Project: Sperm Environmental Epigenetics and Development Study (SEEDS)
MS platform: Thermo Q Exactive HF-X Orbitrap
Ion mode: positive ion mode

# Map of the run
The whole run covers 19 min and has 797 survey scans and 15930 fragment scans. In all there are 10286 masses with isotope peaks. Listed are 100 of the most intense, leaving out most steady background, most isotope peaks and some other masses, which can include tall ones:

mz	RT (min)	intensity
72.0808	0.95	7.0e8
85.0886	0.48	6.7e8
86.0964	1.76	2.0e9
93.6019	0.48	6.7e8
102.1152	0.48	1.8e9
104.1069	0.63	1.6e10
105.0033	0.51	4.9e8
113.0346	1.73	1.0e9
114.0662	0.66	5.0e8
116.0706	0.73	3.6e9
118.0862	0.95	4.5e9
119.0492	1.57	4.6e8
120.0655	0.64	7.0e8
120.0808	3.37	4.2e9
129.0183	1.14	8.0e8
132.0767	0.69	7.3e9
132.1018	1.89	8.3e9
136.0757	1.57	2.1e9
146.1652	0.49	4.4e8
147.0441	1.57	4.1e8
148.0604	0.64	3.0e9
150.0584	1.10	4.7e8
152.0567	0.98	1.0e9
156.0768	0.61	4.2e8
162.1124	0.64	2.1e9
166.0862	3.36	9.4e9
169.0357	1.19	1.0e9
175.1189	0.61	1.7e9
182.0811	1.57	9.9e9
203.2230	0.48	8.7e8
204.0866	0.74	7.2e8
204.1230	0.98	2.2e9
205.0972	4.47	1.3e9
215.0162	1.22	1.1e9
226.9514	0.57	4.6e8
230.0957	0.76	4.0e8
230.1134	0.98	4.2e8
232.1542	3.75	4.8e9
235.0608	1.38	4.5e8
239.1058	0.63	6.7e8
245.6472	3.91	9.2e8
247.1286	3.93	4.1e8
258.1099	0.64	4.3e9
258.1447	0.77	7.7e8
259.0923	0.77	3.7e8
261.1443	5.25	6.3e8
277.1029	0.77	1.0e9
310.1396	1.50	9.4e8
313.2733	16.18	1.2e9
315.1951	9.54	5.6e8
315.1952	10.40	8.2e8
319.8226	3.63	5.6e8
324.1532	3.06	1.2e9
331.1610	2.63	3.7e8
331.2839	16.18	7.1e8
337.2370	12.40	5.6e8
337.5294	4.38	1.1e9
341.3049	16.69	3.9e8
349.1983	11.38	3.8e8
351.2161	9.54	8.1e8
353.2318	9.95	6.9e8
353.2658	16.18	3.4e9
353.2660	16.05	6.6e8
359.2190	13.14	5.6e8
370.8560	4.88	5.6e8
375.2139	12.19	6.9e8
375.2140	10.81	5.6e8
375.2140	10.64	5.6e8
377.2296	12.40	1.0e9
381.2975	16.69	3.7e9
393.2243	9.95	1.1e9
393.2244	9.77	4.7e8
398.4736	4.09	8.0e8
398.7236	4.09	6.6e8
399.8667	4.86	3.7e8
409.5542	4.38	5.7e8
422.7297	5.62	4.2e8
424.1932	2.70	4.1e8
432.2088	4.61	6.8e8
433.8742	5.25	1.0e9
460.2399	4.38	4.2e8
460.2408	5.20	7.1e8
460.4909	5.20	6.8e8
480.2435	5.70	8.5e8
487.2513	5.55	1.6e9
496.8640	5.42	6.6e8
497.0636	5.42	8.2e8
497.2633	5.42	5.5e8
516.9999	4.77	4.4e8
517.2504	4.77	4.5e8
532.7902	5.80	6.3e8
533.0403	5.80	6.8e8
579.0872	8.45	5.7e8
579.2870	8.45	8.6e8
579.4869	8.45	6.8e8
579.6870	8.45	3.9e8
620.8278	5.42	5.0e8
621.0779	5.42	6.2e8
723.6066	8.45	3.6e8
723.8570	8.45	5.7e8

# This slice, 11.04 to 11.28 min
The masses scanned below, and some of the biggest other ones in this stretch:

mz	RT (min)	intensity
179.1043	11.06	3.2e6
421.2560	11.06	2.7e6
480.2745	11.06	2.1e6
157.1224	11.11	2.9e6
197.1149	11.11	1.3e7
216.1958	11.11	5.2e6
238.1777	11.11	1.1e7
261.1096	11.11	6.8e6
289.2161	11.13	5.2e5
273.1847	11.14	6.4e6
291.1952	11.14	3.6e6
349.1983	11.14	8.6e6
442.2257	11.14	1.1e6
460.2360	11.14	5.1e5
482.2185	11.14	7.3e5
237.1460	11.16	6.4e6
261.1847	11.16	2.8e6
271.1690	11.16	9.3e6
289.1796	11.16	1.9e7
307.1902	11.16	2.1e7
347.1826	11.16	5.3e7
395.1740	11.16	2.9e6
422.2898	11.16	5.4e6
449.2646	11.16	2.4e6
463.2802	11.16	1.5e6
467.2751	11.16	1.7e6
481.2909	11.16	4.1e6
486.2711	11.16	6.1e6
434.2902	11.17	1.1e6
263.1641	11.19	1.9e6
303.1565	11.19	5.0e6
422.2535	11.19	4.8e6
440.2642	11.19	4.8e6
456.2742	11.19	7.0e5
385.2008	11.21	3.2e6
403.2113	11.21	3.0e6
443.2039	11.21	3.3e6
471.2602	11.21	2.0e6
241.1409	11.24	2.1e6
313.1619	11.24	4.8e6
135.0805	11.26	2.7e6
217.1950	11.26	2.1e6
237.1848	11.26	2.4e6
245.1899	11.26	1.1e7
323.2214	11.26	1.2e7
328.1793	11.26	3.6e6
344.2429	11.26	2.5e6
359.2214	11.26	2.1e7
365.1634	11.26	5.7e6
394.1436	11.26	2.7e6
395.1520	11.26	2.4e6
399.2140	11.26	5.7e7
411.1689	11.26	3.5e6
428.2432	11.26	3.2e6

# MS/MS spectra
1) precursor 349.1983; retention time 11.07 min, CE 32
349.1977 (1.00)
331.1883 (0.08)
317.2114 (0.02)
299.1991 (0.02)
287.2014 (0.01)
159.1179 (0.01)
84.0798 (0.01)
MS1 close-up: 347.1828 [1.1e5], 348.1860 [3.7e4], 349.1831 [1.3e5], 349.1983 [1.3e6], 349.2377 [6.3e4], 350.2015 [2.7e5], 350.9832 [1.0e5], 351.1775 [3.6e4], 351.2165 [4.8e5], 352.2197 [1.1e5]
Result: Mass differences fit H2O to 331.1883. Fragment formulas: 331.1883 C18H28NaO4+, 159.1179 C12H15+. Likely formula C18H30O5 ([M+Na]+, ion C18H30NaO5+).
Structure candidates for C18H30O5 [M+Na]+, most likely first: 7% 2,3-Dinor-PGE1, CCCCCC(O)C=CC1C(O)CC(=O)C1CCCCC(=O)O | 5% 16-E1c-PhytoP, CCC(O)C=CC1C(O)CC(=O)C1CCCCCCCC(=O)O | 88% something else

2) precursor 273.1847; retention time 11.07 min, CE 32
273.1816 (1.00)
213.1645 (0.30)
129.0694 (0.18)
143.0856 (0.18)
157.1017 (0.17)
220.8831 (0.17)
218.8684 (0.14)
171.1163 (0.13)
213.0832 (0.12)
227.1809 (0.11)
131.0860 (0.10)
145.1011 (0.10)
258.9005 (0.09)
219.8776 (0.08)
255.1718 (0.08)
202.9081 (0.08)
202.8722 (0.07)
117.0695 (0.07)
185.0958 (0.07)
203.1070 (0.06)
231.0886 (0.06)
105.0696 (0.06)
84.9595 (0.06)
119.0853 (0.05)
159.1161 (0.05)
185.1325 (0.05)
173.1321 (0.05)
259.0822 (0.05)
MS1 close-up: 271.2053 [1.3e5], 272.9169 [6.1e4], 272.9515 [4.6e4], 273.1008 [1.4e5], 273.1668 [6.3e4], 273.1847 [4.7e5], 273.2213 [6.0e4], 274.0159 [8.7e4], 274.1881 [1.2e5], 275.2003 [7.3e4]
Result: Mass differences fit C2H4O2 to 213.1645. Formula candidates: C18H25O2+ 0.89. Under C18H25O2+: peaks explained: 213.1645 C16H21+, 157.1017 C12H13+, 143.0856 C11H11+, 129.0694 C10H9+. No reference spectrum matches.

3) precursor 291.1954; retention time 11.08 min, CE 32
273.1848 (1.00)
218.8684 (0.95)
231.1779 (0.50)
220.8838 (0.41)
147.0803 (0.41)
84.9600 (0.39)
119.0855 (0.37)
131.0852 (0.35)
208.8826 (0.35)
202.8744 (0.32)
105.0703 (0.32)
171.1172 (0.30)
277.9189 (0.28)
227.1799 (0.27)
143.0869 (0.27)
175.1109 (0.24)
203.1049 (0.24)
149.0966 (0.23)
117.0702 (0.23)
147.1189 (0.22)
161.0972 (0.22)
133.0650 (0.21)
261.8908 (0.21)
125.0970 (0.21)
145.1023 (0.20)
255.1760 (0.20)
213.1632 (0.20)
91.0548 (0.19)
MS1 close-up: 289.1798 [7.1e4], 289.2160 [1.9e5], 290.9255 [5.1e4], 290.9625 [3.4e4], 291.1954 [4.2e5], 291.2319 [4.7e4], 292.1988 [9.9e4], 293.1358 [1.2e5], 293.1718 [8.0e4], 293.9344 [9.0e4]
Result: Mass differences fit H2O to 273.1848, CH2O2 + H2O to 227.1799. Low-mass fragments fit 171.1172 C13H15+, 149.0966 C10H13O+, 131.0852 C10H11+, 119.0855 C9H11+, 105.0703 C8H9+. No formula scored well. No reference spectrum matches.

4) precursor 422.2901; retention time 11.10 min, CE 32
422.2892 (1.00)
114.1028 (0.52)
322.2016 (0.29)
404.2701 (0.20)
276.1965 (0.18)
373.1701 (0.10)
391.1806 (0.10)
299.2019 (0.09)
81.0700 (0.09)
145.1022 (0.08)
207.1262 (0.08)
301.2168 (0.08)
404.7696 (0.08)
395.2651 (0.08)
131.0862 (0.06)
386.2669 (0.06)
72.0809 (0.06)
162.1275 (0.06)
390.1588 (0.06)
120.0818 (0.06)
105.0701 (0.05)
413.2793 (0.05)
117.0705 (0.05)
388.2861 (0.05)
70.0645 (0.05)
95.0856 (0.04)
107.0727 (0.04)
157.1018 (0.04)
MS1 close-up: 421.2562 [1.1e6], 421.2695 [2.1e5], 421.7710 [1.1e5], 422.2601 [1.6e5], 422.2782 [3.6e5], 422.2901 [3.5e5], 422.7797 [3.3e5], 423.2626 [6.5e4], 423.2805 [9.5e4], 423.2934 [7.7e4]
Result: Peaks explained: 322.2016 C18H28NO4+, 276.1965 C17H26NO2+, 81.0700 C6H9+. Ion formula probably C24H40NO5+. The spectrum may be mixed.

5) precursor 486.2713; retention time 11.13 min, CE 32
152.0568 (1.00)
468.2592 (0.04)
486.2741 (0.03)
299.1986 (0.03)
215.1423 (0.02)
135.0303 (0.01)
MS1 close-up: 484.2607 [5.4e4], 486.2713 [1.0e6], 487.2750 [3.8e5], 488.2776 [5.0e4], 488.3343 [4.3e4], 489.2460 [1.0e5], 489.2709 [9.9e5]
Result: Assigned product ions: 468.2592 C25H34N5O4+, 152.0568 C5H6N5O+. Ion formula probably C25H36N5O5+.

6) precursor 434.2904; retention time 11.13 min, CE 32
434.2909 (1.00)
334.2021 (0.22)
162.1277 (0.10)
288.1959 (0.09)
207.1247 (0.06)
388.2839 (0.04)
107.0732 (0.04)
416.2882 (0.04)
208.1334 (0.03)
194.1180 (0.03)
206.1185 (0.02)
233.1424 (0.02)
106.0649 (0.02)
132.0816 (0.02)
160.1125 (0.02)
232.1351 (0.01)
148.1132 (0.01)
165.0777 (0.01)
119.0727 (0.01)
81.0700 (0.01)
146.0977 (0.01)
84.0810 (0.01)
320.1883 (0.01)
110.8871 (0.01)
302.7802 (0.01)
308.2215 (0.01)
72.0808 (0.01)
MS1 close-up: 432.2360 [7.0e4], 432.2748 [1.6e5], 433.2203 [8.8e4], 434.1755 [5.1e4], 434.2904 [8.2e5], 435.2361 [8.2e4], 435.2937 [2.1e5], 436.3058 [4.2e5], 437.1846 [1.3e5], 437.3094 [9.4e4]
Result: Fragment formulas: 334.2021 C19H28NO4+, 162.1277 C11H16N+. Ion formula C25H40NO5+; adduct and structure open.

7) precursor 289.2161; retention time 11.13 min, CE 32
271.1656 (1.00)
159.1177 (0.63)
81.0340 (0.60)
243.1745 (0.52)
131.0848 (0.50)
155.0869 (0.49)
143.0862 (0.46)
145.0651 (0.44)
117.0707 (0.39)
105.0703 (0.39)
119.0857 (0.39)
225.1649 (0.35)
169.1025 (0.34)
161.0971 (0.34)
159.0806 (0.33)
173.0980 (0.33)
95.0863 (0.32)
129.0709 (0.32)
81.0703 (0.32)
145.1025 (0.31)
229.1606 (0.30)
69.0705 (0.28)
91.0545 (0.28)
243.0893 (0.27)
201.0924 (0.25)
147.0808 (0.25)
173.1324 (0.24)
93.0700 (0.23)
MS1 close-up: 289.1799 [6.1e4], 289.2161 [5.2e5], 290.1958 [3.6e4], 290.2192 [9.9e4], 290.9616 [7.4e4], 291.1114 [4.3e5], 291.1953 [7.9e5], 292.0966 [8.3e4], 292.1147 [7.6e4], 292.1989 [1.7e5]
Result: Mass differences fit C2H6O to 243.1745. Low-mass fragments fit 143.0862 C11H11+, 119.0857 C9H11+, 105.0703 C8H9+, 81.0703 C6H9+, 81.0340 C5H5O+. No formula scored well. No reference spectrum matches.

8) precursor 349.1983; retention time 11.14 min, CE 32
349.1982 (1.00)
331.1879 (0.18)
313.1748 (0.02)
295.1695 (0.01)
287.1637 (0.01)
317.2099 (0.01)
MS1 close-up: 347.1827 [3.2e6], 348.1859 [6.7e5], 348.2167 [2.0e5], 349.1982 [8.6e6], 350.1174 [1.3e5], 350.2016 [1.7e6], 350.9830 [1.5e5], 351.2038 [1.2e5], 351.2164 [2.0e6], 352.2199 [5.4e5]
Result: Mass differences fit H2O to 331.1879. Ion formula probably C18H30NaO5+. A better scan would help confirm this.

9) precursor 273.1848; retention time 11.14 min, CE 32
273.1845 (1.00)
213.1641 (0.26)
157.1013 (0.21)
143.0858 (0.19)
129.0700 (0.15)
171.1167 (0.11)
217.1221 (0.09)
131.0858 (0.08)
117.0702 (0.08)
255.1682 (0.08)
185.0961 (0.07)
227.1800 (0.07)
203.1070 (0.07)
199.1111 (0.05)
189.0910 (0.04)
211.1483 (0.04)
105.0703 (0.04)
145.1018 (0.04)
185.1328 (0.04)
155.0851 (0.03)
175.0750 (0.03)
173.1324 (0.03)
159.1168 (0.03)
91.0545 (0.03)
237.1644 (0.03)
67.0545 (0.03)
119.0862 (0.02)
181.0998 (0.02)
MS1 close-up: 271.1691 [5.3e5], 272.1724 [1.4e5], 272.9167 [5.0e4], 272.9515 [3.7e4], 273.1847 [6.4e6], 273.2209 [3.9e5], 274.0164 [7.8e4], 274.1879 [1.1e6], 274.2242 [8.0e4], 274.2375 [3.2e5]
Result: Assigned product ions: 217.1221 C14H17O2+, 213.1641 C16H21+, 171.1167 C13H15+, 157.1013 C12H13+, 143.0858 C11H11+, 129.0700 C10H9+. Ion formula C18H25O2+; adduct and structure open. May be an in-source fragment.

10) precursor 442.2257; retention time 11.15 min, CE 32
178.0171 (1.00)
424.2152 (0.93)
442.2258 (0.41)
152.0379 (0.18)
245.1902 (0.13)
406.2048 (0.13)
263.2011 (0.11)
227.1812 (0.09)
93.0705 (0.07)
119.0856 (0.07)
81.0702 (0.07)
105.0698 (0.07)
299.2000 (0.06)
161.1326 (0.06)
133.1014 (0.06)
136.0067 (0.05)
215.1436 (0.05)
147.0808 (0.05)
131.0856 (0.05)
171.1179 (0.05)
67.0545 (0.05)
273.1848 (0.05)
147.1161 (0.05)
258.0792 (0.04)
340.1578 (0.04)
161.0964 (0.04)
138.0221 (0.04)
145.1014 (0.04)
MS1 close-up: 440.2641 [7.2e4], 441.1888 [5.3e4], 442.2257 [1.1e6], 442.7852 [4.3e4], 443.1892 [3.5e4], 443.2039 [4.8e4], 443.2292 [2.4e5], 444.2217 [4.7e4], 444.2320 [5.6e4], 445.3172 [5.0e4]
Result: Mass differences fit H2O to 424.2152, 2 H2O to 406.2048. Assigned product ions: 424.2152 C22H34NO5S+, 178.0171 C5H8NO4S+, 152.0379 C4H10NO3S+. Ion formula probably C22H36NO6S+.

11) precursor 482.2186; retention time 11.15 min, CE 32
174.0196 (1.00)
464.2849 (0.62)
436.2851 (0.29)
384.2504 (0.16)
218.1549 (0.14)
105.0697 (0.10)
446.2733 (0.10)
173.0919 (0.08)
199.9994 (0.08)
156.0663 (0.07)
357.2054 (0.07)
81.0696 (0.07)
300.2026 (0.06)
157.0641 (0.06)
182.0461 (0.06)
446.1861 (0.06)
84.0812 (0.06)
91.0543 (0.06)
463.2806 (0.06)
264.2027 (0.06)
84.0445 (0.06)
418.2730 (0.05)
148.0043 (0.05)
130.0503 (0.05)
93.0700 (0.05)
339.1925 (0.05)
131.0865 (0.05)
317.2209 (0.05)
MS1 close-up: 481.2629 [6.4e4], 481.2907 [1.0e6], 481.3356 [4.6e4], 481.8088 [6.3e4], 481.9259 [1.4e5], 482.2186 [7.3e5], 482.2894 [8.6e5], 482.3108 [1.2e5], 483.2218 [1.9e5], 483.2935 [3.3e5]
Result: Low-mass fragments fit 173.0919 C7H13N2O3+, 105.0697 C8H9+, 91.0543 C7H7+, 84.0812 C5H10N+, 81.0696 C6H9+. No formula scored well. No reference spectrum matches. The spectrum may be mixed.

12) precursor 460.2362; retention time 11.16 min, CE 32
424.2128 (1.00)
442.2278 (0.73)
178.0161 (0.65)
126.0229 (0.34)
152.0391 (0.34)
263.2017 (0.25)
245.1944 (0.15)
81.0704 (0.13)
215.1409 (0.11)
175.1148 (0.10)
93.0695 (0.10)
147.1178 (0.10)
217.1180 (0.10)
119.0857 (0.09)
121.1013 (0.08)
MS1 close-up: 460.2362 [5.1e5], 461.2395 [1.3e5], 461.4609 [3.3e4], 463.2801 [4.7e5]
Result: Low-mass fragments fit 121.1013 C9H13+, 119.0857 C9H11+, 93.0695 C7H9+, 81.0704 C6H9+. No formula scored well. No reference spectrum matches.

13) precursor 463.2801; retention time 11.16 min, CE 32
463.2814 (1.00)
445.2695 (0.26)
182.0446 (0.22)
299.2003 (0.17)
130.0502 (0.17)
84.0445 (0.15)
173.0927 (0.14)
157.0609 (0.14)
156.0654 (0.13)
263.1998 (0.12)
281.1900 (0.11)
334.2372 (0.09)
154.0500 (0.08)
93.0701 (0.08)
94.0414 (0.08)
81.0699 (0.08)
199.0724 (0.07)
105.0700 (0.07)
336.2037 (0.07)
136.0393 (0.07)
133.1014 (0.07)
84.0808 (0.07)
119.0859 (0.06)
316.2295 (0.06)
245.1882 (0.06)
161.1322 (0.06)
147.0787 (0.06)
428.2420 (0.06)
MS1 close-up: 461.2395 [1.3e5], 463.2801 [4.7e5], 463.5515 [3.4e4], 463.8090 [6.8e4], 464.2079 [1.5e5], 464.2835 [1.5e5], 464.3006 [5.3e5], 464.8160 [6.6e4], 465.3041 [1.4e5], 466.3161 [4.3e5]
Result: Ion formula probably C25H39N2O6+. This ion alone may not settle the call.

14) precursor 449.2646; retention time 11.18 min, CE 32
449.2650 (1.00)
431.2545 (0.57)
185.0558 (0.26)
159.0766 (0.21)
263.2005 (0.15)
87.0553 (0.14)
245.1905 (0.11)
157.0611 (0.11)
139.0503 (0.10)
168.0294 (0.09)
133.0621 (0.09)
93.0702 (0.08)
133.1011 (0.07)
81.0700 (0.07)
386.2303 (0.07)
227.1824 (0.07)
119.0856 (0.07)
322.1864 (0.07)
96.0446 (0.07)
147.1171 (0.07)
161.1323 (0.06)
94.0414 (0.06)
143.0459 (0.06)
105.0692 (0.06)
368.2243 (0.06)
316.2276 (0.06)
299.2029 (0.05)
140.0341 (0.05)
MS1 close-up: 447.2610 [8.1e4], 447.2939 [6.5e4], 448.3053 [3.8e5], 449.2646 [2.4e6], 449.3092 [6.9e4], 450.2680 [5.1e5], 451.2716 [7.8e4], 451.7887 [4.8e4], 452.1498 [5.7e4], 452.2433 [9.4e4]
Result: Mass differences fit H2O to 431.2545. Formula candidates: C24H37N2O6+ 0.90. The first would be C24H36N2O6 as [M+H]+. Under C24H37N2O6+: peaks explained: 431.2545 C24H35N2O5+, 263.2005 C17H27O2+, 185.0558 C7H9N2O4+, 159.0766 C6H11N2O3+. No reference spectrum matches.

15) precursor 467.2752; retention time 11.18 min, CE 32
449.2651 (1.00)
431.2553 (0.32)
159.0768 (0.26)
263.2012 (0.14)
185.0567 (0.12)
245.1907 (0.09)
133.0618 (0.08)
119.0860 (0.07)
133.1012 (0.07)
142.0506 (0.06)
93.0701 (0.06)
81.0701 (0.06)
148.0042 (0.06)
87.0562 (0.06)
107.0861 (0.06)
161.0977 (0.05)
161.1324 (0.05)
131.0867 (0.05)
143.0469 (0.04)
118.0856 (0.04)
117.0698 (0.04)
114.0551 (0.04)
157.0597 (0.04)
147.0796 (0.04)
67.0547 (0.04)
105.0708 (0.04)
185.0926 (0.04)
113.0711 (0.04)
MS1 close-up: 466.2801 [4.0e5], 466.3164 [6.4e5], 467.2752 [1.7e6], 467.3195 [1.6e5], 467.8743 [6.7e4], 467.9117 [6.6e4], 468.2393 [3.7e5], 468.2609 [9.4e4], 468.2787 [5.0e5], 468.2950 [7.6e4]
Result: Mass differences fit H2O to 449.2651, 2 H2O to 431.2553. Low-mass fragments fit 159.0768 C6H11N2O3+, 133.1012 C10H13+, 119.0860 C9H11+, 93.0701 C7H9+, 81.0701 C6H9+. No formula scored well. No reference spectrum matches.

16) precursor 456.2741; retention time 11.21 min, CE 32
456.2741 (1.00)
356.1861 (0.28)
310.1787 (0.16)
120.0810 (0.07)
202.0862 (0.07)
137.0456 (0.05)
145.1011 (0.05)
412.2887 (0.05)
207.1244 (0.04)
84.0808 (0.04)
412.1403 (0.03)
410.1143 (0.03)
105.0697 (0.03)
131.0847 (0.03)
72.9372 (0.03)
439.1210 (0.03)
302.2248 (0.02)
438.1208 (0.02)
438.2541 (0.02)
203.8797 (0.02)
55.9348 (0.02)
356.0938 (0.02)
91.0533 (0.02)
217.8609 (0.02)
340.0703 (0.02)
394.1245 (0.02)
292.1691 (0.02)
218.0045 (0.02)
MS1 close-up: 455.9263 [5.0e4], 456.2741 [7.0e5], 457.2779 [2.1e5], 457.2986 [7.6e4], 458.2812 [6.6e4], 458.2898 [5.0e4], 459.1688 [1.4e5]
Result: Ion formula probably C25H39NNaO5+. This ion alone may not settle the call.

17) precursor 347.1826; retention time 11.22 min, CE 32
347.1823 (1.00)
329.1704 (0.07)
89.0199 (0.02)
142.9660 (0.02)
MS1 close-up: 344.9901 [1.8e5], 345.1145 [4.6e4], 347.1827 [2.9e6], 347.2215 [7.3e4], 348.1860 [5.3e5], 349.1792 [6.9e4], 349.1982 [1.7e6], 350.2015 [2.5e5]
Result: Ion formula probably C18H28NaO5+. A better scan would help confirm this.

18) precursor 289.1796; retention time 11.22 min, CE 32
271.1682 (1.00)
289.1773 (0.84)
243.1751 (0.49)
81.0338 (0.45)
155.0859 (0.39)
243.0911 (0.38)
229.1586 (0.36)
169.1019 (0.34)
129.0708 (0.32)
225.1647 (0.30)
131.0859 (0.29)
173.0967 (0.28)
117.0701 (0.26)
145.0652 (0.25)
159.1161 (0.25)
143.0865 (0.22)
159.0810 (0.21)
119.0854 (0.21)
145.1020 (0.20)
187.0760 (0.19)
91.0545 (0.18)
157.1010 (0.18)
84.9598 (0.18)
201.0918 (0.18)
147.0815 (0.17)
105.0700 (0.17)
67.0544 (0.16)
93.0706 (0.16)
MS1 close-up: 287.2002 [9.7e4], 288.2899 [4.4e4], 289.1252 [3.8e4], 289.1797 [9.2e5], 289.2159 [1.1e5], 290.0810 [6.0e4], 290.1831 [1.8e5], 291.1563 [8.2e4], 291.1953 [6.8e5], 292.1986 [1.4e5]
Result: Mass differences fit H2O to 271.1682, CH2O2 to 243.1751, C2H4O2 to 229.1586, CH2O2 + H2O to 225.1647. Low-mass fragments fit 169.1019 C13H13+, 155.0859 C12H11+, 131.0859 C10H11+, 117.0701 C9H9+, 81.0338 C5H5O+. No formula scored well. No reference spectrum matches.

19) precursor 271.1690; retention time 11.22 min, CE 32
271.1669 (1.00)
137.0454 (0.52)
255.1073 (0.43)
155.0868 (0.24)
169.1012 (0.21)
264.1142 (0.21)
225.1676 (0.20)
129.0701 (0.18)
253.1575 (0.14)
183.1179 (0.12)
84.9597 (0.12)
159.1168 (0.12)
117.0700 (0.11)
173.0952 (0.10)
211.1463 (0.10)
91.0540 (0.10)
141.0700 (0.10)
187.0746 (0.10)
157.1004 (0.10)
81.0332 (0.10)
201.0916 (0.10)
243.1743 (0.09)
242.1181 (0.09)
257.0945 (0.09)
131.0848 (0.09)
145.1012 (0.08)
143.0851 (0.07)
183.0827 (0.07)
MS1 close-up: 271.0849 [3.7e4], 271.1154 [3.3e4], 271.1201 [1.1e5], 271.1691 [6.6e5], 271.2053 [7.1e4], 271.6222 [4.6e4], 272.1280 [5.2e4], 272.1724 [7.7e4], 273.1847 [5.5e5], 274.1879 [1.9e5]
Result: Mass differences fit H2O to 253.1575, CO to 243.1743. Low-mass fragments fit 169.1012 C13H13+, 159.1168 C12H15+, 129.0701 C10H9+, 117.0700 C9H9+, 91.0540 C7H7+. No formula scored well. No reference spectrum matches.

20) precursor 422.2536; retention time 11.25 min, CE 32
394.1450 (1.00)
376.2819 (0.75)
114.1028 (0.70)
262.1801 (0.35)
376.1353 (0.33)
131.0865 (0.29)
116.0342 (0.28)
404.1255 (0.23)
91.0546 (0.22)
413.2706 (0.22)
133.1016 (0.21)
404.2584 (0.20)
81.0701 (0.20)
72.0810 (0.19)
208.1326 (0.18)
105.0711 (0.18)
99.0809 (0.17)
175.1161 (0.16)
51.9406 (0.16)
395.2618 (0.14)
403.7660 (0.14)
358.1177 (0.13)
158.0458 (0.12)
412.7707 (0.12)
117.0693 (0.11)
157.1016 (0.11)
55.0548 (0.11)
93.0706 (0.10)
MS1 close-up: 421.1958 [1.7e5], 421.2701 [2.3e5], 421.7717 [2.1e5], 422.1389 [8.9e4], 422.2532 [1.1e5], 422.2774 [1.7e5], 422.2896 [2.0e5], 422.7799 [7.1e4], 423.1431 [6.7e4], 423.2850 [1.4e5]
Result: Ion formula probably C23H36NO6+. A better scan would help confirm this. The spectrum may be mixed.

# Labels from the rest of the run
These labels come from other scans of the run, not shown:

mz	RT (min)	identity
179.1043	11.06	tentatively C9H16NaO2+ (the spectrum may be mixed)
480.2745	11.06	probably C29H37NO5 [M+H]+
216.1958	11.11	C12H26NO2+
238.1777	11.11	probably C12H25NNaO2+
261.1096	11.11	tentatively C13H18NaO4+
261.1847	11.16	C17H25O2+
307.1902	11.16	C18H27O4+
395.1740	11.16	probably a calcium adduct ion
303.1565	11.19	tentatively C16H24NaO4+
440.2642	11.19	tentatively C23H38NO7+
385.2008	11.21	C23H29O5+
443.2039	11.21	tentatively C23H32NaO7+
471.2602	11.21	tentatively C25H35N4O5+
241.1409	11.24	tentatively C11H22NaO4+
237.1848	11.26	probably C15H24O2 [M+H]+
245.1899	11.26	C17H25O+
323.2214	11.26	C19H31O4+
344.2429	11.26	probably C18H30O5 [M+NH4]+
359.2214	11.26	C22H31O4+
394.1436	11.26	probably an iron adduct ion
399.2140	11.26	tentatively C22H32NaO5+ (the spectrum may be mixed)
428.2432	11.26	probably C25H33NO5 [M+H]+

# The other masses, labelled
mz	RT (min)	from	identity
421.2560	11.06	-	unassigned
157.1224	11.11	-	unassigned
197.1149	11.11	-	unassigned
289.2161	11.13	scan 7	unassigned
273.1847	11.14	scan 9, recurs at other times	C18H25O2+ (perhaps background, or a peak's tail)
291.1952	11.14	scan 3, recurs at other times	unassigned (perhaps background, or a peak's tail)
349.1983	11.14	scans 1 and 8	probably C18H30O5 [M+Na]+
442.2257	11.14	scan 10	tentatively C22H36NO6S+
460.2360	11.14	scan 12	unassigned
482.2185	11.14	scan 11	unassigned
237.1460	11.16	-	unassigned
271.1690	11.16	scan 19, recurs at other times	unassigned (perhaps background, or a peak's tail)
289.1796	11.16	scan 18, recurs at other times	unassigned (perhaps background, or a peak's tail)
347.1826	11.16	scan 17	tentatively C18H28NaO5+
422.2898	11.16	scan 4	tentatively C24H40NO5+ (the spectrum may be mixed)
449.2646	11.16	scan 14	unassigned
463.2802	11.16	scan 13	tentatively C25H39N2O6+
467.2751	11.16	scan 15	unassigned
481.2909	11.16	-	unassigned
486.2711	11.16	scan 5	tentatively C25H36N5O5+
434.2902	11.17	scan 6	C25H40NO5+
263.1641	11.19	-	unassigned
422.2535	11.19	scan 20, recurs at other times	tentatively C23H36NO6+ (the spectrum may be mixed) (perhaps background, or a peak's tail)
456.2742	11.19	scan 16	tentatively C25H39NNaO5+
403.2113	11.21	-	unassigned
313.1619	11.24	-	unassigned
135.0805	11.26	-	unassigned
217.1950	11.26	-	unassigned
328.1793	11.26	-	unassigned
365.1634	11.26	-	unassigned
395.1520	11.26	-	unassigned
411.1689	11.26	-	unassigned